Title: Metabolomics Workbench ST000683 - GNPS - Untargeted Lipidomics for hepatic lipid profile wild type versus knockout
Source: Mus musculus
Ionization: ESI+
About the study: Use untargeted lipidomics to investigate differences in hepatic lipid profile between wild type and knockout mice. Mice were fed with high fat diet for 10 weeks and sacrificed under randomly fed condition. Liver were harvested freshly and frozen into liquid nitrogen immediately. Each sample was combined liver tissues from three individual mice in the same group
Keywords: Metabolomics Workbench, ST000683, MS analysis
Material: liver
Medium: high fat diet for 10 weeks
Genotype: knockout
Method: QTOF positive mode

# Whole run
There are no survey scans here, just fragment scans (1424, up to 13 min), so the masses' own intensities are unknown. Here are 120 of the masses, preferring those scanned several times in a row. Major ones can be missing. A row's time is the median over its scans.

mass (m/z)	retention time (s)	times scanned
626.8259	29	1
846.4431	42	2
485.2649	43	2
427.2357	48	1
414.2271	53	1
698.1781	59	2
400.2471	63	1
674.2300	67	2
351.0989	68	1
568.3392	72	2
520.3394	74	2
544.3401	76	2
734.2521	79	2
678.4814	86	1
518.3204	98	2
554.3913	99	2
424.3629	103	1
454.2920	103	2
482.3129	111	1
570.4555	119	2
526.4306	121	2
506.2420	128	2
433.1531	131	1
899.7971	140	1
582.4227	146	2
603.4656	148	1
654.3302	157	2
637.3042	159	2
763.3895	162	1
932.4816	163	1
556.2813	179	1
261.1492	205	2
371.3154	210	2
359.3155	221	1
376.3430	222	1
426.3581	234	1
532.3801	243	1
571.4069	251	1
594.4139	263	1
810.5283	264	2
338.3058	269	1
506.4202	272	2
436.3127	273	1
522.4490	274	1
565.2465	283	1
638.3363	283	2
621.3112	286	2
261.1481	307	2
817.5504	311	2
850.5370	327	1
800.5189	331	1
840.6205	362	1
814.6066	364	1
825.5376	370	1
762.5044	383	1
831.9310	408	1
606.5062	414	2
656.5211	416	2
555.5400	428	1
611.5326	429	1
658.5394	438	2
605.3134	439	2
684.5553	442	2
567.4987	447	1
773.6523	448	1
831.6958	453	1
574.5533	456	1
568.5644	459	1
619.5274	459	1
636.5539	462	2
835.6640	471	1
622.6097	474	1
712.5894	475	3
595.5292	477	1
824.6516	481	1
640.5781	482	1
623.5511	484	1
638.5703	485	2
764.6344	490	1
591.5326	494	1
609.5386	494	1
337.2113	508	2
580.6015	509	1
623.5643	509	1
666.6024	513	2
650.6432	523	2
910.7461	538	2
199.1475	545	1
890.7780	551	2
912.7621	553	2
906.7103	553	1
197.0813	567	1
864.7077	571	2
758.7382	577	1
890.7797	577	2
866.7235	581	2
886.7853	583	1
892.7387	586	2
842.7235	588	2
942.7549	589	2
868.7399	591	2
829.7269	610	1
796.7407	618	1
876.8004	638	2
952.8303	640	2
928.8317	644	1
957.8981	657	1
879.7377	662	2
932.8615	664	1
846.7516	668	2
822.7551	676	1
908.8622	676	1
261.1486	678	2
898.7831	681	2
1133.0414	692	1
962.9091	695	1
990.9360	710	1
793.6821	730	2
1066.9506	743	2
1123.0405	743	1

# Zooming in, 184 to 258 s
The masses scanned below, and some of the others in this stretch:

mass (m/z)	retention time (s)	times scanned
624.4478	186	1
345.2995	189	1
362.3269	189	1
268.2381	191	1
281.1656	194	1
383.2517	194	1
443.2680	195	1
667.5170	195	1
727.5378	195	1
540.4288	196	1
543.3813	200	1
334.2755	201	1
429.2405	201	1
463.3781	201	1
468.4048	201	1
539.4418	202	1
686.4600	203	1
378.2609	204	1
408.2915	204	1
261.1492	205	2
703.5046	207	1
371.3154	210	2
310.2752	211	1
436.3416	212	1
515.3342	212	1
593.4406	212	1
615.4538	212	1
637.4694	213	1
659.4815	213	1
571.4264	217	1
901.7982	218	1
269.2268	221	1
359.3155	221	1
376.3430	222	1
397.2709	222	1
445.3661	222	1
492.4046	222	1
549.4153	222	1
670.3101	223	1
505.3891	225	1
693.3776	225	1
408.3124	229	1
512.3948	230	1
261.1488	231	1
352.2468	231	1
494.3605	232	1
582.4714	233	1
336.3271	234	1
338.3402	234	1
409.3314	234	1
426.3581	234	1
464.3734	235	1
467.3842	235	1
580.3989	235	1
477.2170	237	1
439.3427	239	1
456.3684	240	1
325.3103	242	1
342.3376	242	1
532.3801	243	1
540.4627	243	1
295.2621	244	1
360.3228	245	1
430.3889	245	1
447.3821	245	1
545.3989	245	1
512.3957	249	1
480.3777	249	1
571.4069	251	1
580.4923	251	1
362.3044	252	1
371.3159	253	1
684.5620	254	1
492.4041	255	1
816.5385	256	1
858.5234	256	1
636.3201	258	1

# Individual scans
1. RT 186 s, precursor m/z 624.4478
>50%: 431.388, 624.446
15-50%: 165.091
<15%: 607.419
Ion C35H62NO8+, likely [M+NH4]+ of C35H58O8; structure open. Likely class: Prenol lipids.
Possible structures for C35H58O8 [M+NH4]+ (probability):
  Cc1c(C)c2c(c(C)c1OC1OC(C(=O)O)C(O)C(O)C1O)CCC(C)(CCCC(C)CCCC(C)CCCC(C)C)O2 (in silico): 23%
  something else: 77%

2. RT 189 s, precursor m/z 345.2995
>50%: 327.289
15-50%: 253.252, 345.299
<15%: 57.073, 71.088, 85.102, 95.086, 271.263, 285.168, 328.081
The ion is C20H41O4+. Likely class: Glycerolipids.

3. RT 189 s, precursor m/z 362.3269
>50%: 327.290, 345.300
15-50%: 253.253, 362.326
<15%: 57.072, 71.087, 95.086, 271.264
Likely the lipid MG 17:0 (C20H40O4, [M+NH4]+).

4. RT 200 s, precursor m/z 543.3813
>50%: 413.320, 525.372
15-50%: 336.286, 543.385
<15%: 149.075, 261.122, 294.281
Ion C29H55N2O5S+, likely [M+H]+ of C29H54N2O5S; structure open. Likely class: Fatty Acyls.
Possible structures for C29H54N2O5S [M+H]+ (probability):
  CCCCCCCCC=CCCCCCCCC(=O)SCCNC(=O)CCNC(=O)C(O)C(C)(C)CO (in silico): 17%
  something else: 83%

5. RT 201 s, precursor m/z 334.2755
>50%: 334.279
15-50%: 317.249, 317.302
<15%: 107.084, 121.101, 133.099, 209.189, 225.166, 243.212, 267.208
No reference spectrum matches. No confident formula. Losses from the precursor: NH3 to 317.249, C3H9NO2 to 243.212. Fragments with one fitting formula: 121.101 C9H13+.

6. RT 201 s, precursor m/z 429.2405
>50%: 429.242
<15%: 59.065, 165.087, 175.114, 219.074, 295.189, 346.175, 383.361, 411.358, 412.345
Ion formula probably C24H38KO4+. This ion alone may not settle the call.

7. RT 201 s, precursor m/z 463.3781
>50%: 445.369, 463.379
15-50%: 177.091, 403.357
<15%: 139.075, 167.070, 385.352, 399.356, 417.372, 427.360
Ion C29H51O4+, likely [M+H]+ of C29H50O4; structure open.
Possible structures for C29H50O4 [M+H]+ (probability):
  CC1=C(C)C(=O)C2(CCC(C)(O)CCCC(C)CCCC(C)CCCC(C)C)OC2(C)C1=O: 12%
  Alpha-Tocospiro A, CC(=O)C1(O)C(C)=C(C)C(=O)C12CCC(C)(CCCC(C)CCCC(C)CCCC(C)C)O2: 11%
  CC1=C(CCC(C)(O)CCCC(C)CCCC(C)CCCC(C)C)C(=O)C2(C)OC2(C)C1=O: 11%
  CC(=O)C12OC(C)(CCCC(C)CCCC(C)CCCC(C)C)CCC1(O)C(=O)C(C)=C2C: 5%
  CC1=C2CCC(C)(CCCC(C)CCCC(C)CCCC(C)C)OC23OC3(C)C(C)(O)C1=O: 3%
  something else: 58%

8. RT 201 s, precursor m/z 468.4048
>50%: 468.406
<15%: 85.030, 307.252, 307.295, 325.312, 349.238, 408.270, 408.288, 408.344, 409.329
Fragment formulas: 409.329 C25H45O4+, 325.312 C21H41O2+. A weak lead: CAR 21:1, C28H54NO4, [M]+.

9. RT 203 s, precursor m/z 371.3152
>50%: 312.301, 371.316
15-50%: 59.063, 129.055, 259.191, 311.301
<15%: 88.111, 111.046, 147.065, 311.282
Ion C22H43O4+, likely [M+H]+ of C22H42O4; structure open. Likely class: Fatty Acyls. This scan alone may not settle the call.

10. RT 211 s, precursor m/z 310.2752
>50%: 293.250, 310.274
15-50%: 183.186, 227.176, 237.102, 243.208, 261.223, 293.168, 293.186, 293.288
Ion formula probably C19H36NO2+.

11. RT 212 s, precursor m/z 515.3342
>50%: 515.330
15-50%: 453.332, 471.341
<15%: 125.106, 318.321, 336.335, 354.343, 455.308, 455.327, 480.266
Ion formula probably C29H48NaO6+. This scan alone may not settle the call.

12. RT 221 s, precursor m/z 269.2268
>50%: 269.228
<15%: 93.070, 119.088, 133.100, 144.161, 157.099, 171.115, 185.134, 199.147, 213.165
Peaks explained: 213.165 C16H21+, 199.147 C15H19+, 185.134 C14H17+, 93.070 C7H9+. Ion formula probably C20H29+.

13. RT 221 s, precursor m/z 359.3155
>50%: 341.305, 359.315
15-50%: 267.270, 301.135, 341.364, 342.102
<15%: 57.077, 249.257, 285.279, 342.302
A weak lead: MG 18:0, C21H42O4, [M+H]+. This scan alone may not settle the call.

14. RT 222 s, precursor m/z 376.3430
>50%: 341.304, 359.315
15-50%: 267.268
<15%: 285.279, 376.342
Comes out with scan 13, and together they fit one molecule, C21H42O4, as [M+H]+ there and [M+NH4]+ here. The ion is then C21H46NO4+.

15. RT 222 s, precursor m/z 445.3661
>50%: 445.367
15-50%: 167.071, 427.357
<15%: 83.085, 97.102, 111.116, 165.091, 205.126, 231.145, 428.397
The ion is C29H49O3+.

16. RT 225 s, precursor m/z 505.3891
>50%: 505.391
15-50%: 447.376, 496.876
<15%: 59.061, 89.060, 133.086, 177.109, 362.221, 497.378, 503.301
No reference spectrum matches. No confident formula. Fragments with one fitting formula: 89.060 C4H9O2+, 59.061 C2H7N2+.

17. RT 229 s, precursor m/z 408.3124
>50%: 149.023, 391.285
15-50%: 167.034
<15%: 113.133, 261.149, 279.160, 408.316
Ion C24H42NO4+, likely [M+NH4]+ of C24H38O4; structure open. Likely class: Benzene and substituted derivatives.
Possible structures for C24H38O4 [M+NH4]+ (probability):
  Bis(2-ethylhexyl) terephthalate, CCCCC(CC)COC(=O)c1ccc(C(=O)OCC(CC)CCCC)cc1: 43%
  bis(2-ethylhexyl) benzene-1,3-dicarboxylate, CCCCC(CC)COC(=O)c1cccc(C(=O)OCC(CC)CCCC)c1: 5%
  something else: 52%

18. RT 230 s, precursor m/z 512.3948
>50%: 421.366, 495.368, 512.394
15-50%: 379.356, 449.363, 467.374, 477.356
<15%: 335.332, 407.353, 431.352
Fragment formulas: 495.368 C29H51O6+, 467.374 C28H51O5+, 421.366 C27H49O3+. Ion C29H54NO6+, likely [M+NH4]+ of C29H50O6; structure open.

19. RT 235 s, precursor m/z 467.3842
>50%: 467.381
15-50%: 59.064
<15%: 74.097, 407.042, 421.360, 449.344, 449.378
Ion formula probably C27H51N2O4+. This ion alone may not settle the call.

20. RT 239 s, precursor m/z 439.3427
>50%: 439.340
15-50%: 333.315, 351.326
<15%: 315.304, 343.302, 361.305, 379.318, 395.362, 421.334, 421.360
Ion C26H47O5+, likely [M+H]+ of C26H46O5; structure open.
Possible structures for C26H46O5 [M+H]+ (probability):
  CCCCCCCCCCCCCCCCCC=C1CC(CO)(COC(C)=O)OC1=O: 46%
  something else: 54%

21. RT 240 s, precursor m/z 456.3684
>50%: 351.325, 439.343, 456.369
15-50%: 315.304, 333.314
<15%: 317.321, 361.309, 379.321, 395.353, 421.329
Comes out with scan 20, and the two masses fit one molecule, C26H46O5, as [M+H]+ there and [M+NH4]+ here. The ion is then C26H50NO5+.
Possible structures for C26H46O5 [M+NH4]+ (probability):
  CCCCCCCCCCCCCCCCCC=C1CC(CO)(COC(C)=O)OC1=O: 46%
  something else: 54%

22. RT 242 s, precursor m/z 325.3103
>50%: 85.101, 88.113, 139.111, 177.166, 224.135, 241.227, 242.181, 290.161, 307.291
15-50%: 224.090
Ion formula probably C21H41O2+. This ion alone may not settle the call.

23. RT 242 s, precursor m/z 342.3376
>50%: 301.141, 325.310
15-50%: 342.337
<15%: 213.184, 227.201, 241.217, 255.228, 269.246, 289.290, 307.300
Ion formula probably C21H44NO2+. Much of the strong signal is not assigned to this ion.

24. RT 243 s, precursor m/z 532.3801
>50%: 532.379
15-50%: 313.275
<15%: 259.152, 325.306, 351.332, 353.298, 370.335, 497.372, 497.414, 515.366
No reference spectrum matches. No confident formula.

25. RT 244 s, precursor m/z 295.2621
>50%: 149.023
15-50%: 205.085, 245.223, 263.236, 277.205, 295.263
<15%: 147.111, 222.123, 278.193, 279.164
Ion formula probably C19H35O2+. This scan alone may not settle the call. Much of the strong signal is not assigned to this ion.

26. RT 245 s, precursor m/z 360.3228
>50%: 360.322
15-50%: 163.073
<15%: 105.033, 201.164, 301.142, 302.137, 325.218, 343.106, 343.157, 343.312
The ion is C22H43NNaO+. This ion alone may not settle the call.

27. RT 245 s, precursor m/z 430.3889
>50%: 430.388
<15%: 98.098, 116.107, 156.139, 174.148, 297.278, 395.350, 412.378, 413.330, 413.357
Ion C25H52NO4+, likely [M+H]+ of C25H51NO4; structure open. Likely class: Fatty Acyls.
Possible structures for C25H51NO4 [M+H]+ (probability):
  CCCCCCCCCCCCCCCC(=O)OC(C)CN(CC(C)O)CC(C)O (in silico): 17%
  something else: 83%

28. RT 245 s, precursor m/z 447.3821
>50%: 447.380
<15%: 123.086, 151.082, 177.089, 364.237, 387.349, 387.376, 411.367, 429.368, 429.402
Ion formula probably C29H51O3+.

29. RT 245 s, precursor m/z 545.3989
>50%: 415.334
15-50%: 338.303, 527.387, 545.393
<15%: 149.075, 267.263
Fragment formulas: 527.387 C29H55N2O4S+, 149.075 C5H13N2OS+. Ion C29H57N2O5S+, likely [M+H]+ of C29H56N2O5S; structure open. Likely class: Fatty Acyls.
Possible structures for C29H56N2O5S [M+H]+ (probability):
  CCCCCCCCCCCCCCCCCC(=O)SCCNC(=O)CCNC(=O)C(O)C(C)(C)CO (in silico): 17%
  something else: 83%

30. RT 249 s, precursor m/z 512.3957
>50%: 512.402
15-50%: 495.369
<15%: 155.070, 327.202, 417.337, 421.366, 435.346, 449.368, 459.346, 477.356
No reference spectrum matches. Ranked ion formulas (unconfirmed): C29H54NO6+, score 0.82. Top candidate: [M+NH4]+ of C29H50O6. Losses from the precursor: NH3 to 495.369.

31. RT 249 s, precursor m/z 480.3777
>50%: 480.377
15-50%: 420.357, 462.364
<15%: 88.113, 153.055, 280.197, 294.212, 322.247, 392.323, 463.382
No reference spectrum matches. No confident formula. Losses from the precursor: C2H4O2 to 420.357. Fragments with one fitting formula: 88.113 C5H14N+.

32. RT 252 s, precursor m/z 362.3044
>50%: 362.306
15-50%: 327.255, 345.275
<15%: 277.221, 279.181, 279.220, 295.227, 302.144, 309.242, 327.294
The ion is C23H40NO2+. This scan alone may not settle the call.

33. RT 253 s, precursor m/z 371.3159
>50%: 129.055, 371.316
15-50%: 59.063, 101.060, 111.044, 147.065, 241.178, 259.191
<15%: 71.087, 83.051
Assigned ions: 259.191 C14H27O4+, 129.055 C6H9O3+, 111.044 C6H7O2+. Level 3: C22H42O4 | [M+H]+ | Di(2-ethylhexyl) adipate or isomer | CCCCC(CC)COC(=O)CCCCC(=O)OCC(CC)CCCC. Compound class: Fatty Acyls.

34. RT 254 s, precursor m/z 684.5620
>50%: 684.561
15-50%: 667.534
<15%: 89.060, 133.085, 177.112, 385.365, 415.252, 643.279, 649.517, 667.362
[M+NH4]+ of C36H74O10; a weak lead is CCCCCCCCCCCCCCCCCCOCCOCCOCCOCCOCCOCCOCCOCCOCCO or something close to it. Likely class: Organooxygen compounds.

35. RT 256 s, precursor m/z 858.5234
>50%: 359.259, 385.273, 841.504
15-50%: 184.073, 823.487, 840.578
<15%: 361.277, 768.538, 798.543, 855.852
Fragment formulas: 841.504 C48H74O10P+, 823.487 C48H72O9P+, 359.259 C23H35O3+, 184.073 C5H15NO4P+. The ion is C48H77NO10P+. Likely class: Glycerophospholipids.

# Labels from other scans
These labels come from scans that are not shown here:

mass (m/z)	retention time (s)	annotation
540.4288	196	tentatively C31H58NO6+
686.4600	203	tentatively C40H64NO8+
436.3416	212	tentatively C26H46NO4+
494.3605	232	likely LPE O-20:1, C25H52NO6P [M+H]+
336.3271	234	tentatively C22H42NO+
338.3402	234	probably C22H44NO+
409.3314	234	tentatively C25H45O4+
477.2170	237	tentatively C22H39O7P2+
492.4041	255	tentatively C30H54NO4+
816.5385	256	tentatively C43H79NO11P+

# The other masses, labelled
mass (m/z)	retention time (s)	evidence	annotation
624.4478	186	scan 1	probably C35H58O8 [M+NH4]+
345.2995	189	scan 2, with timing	probably [M+H]+ of the molecule that gives 362.3269 (likely MG 17:0)
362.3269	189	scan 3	likely MG 17:0, C20H40O4 [M+NH4]+
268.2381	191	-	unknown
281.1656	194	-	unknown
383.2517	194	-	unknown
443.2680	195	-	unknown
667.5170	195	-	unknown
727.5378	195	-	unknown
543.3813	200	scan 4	probably C29H54N2O5S [M+H]+
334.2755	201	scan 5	unknown
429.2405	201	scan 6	tentatively C24H38KO4+
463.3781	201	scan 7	probably C29H50O4 [M+H]+
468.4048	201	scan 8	tentatively CAR 21:1, C28H54NO4 [M]+
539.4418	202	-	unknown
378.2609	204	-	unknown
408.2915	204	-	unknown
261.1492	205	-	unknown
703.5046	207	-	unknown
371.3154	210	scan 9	probably C22H42O4 [M+H]+
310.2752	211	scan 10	tentatively C19H36NO2+
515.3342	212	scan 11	tentatively C29H48NaO6+
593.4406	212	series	probably an ethoxylated polymer, in a series with steps of C2H4O
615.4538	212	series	probably an ethoxylated polymer, in a series with steps of C2H4O
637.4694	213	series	probably an ethoxylated polymer, in a series with steps of C2H4O
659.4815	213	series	probably an ethoxylated polymer, in a series with steps of C2H4O
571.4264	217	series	probably an ethoxylated polymer, in a series with steps of C2H4O
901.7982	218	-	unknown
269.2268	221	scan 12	tentatively C20H29+
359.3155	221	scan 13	tentatively MG 18:0, C21H42O4 [M+H]+
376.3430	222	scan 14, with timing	probably [M+NH4]+ of the molecule that gives 359.3155 (tentatively MG 18:0)
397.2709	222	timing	probably [M+K]+ of the molecule that gives 359.3155 (tentatively MG 18:0)
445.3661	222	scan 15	C29H49O3+
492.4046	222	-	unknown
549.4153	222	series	probably an ethoxylated polymer, in a series with steps of C2H4O
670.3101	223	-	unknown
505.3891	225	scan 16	unknown
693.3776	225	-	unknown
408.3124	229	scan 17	probably C24H38O4 [M+NH4]+
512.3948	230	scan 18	probably C29H50O6 [M+NH4]+
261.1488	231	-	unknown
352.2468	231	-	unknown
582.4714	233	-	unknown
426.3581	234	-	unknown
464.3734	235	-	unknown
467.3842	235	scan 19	tentatively C27H51N2O4+
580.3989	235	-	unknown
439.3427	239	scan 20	probably C26H46O5 [M+H]+
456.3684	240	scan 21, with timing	probably [M+NH4]+ of the molecule that gives 439.3427 (C26H46O5)
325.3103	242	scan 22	tentatively C21H41O2+
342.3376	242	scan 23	tentatively C21H44NO2+ (the spectrum may be mixed)
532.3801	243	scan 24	unknown
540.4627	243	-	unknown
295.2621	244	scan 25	tentatively C19H35O2+ (the spectrum may be mixed)
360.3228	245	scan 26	probably C22H43NNaO+
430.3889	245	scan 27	probably C25H51NO4 [M+H]+
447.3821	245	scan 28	tentatively C29H51O3+
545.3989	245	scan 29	probably C29H56N2O5S [M+H]+
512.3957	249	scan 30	unknown
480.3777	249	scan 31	unknown
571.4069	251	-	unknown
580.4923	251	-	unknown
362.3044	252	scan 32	probably C23H40NO2+
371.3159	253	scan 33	tentatively Di(2-ethylhexyl) adipate or an isomer, C22H42O4 [M+H]+, usually a lab contaminant
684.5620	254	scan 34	tentatively CCCCCCCCCCCCCCCCCCOCCOCCOCCOCCOCCOCCOCCOCCOCCO or an isomer, C36H74O10 [M+NH4]+, usually a lab contaminant
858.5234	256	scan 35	C48H77NO10P+
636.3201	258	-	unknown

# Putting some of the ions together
- At 189 s, 2 masses probably come from one molecule, likely MG 17:0 (C20H40O4): 362.3269 [M+NH4]+ and 345.2995 [M+H]+.
- At 221 s, 3 masses probably come from one molecule, tentatively MG 18:0 (C21H42O4): 359.3155 [M+H]+, 376.3430 [M+NH4]+ and 397.2709 [M+K]+.
- At 239 s, 2 masses probably come from one molecule, C26H46O5: 439.3427 [M+H]+ and 456.3684 [M+NH4]+.